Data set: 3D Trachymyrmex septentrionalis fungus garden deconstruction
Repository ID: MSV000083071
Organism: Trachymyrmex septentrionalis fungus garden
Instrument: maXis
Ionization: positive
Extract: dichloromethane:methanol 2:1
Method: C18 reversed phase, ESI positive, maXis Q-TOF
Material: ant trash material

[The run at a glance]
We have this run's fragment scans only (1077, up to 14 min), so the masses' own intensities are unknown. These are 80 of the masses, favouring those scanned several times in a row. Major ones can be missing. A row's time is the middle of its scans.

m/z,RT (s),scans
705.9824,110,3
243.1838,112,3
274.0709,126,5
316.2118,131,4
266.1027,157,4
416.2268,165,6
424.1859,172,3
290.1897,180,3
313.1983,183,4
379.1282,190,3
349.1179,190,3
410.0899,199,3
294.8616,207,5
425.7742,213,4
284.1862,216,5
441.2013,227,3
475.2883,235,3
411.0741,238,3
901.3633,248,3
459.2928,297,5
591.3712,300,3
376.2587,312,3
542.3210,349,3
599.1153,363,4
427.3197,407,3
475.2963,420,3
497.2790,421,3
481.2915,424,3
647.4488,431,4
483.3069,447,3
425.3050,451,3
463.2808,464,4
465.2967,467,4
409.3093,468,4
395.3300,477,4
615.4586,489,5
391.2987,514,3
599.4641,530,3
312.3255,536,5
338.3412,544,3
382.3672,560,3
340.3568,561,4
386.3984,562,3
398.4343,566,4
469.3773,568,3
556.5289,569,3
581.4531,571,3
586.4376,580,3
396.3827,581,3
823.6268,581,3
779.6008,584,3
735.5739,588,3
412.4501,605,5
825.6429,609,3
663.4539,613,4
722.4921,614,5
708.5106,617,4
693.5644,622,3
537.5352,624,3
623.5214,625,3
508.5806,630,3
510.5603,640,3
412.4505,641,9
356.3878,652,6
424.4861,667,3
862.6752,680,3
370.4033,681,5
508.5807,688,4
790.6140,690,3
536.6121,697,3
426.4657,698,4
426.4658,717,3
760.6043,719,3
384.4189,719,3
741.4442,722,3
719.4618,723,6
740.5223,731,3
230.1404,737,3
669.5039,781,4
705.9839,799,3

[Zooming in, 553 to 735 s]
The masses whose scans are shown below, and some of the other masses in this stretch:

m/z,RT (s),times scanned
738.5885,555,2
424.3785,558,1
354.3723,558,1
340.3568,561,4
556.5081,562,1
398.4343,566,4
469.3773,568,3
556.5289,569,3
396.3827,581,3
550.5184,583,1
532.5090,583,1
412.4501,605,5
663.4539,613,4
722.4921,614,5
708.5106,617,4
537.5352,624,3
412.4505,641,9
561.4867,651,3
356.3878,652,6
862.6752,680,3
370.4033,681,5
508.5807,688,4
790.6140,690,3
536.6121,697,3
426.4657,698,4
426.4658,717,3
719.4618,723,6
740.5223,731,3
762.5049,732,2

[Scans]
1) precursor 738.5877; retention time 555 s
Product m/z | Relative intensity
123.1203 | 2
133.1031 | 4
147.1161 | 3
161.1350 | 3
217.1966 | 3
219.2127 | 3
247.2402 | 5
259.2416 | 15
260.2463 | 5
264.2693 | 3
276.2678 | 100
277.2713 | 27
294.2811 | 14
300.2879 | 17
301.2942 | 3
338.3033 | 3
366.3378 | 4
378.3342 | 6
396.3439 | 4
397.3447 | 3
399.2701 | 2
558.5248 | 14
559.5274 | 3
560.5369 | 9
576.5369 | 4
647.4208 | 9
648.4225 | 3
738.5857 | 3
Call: The ion is C43H80NO8+. This scan alone may not settle the call.

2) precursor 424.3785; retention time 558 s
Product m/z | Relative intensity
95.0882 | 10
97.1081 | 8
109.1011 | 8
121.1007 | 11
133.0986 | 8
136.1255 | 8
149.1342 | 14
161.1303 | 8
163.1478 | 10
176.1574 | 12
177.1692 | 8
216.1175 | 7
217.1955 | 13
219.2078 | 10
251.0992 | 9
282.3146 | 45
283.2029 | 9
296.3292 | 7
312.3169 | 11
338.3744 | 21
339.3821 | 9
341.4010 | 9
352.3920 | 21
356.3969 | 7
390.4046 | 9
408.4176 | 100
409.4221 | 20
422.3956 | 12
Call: Best ion formula, uncertain: C26H50NO3+.

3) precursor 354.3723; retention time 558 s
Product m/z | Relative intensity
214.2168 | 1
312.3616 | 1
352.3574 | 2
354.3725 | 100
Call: Likely formula C23H47NO ([M+H]+, ion C23H48NO+).

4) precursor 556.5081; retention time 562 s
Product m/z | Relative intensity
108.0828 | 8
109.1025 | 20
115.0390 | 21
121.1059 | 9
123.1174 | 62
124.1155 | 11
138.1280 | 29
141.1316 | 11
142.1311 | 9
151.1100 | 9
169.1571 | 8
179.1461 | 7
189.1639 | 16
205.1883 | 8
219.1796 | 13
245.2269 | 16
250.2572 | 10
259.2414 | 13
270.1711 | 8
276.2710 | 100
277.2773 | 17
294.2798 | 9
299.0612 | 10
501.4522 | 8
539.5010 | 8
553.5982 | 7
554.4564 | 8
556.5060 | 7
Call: Best ion formula, uncertain: C37H66NO2+. (p = 0.81).
Peaks:
  m/z 556.5060 C37H66NO2+ (precursor)
  m/z 294.2798 C19H36NO+
  m/z 276.2710 C19H34N+
  m/z 259.2414 C19H31+
  m/z 245.2269 C18H29+
  m/z 189.1639 C14H21+
  m/z 138.1280 C9H16N+
  m/z 123.1174 C9H15+
  m/z 109.1025 C8H13+

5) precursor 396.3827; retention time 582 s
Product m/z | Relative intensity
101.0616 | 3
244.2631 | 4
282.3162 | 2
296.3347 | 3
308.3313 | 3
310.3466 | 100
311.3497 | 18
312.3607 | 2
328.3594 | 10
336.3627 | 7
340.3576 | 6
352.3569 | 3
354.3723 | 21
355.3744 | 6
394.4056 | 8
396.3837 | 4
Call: Best ion formula, uncertain: C25H50NO2+. (p = 0.64).
Peaks:
  m/z 396.3837 C25H50NO2+ (precursor)
  m/z 354.3723 C23H48NO+
  m/z 340.3576 C22H46NO+
  m/z 336.3627 C23H46N+
  m/z 328.3594 C21H46NO+
  m/z 310.3466 C21H44N+
  m/z 244.2631 C15H34NO+

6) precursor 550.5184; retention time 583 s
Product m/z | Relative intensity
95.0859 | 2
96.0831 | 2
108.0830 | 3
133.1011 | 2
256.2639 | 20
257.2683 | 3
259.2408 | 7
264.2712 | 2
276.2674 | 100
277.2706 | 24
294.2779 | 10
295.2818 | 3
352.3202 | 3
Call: Best ion formula, uncertain: C35H68NO3+. Another ion of the same compound would help confirm this.

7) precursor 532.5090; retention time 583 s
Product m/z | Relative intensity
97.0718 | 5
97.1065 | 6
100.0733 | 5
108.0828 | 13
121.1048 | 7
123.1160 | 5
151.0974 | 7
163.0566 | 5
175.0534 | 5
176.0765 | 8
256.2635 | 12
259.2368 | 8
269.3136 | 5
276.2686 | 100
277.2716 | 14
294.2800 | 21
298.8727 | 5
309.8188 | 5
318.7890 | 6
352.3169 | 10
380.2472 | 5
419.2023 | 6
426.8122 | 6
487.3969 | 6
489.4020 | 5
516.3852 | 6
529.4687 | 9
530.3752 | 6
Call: The ion is C35H66NO2+. (p = 0.98).
Peaks:
  m/z 294.2800 C19H36NO+
  m/z 276.2686 C19H34N+
  m/z 256.2635 C16H34NO+

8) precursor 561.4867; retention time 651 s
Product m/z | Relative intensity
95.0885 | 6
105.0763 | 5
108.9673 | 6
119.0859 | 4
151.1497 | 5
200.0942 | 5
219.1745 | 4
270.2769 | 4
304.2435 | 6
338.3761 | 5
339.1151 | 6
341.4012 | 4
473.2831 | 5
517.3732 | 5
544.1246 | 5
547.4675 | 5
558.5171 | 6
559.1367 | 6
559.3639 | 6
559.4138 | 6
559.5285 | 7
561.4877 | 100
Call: Best ion formula, uncertain: C36H65O4+.

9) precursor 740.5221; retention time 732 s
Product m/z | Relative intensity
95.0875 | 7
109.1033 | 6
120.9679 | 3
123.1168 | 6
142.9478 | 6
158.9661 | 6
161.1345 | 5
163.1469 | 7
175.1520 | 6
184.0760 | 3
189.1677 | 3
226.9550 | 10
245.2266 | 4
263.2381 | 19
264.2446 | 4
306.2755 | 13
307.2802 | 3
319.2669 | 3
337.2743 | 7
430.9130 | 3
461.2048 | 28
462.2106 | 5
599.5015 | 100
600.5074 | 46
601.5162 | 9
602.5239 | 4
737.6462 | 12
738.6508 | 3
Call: Level 3: PE 36:4 | C41H74NO8P | [M+H]+.
Peaks:
  m/z 337.2743 C21H37O3+
  m/z 263.2381 C18H31O+
  m/z 123.1168 C9H15+

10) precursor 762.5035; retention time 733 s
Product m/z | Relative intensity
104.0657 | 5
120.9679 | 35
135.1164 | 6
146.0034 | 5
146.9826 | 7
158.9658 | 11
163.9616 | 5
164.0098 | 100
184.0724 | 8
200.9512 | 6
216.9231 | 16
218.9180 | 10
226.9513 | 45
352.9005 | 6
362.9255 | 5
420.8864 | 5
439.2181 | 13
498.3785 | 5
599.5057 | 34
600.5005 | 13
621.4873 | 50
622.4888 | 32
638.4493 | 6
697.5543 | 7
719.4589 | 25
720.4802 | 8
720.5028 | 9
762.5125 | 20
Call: Appears at about the same time as scan 9, and together they fit one molecule, C41H74NO8P, as [M+H]+ there and [M+Na]+ here. The ion is then C41H74NNaO8P+.
Peaks:
  m/z 762.5125 C41H74NNaO8P+ (precursor)
  m/z 720.5028 C41H71NO7P+
  m/z 622.4888 C40H64NO4+
  m/z 621.4873 C39H66NaO4+
  m/z 164.0098 C2H8NNaO4P+
  m/z 146.9826 C2H5NaO4P+
  m/z 135.1164 C10H15+

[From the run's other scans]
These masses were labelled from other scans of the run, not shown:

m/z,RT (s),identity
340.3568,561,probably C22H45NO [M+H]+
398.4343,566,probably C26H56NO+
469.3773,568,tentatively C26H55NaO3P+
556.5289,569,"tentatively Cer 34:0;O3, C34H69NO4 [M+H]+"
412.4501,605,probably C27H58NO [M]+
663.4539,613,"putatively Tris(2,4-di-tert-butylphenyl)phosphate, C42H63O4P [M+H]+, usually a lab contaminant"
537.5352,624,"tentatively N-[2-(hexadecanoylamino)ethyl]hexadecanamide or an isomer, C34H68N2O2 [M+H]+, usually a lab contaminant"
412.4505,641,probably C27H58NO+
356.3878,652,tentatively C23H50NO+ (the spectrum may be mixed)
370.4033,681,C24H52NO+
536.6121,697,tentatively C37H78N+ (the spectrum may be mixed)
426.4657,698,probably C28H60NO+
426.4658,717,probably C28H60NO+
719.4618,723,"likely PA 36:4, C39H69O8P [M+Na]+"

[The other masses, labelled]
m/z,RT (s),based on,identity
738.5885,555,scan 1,probably C43H80NO8+
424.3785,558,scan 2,tentatively C26H50NO3+
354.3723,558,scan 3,probably C23H47NO [M+H]+
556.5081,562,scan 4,tentatively C37H66NO2+
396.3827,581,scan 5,tentatively C25H50NO2+
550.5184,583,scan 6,tentatively C35H68NO3+
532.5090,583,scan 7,C35H66NO2+
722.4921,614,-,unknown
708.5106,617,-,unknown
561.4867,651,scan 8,tentatively C36H65O4+
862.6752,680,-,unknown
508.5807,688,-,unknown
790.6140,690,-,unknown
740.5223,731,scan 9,"PE 36:4, C41H74NO8P [M+H]+"
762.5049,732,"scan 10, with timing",probably [M+Na]+ of the molecule that gives 740.5223 (PE 36:4)

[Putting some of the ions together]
- At 731 s, 2 masses probably come from one molecule, PE 36:4 (C41H74NO8P): 740.5223 [M+H]+ and 762.5049 [M+Na]+.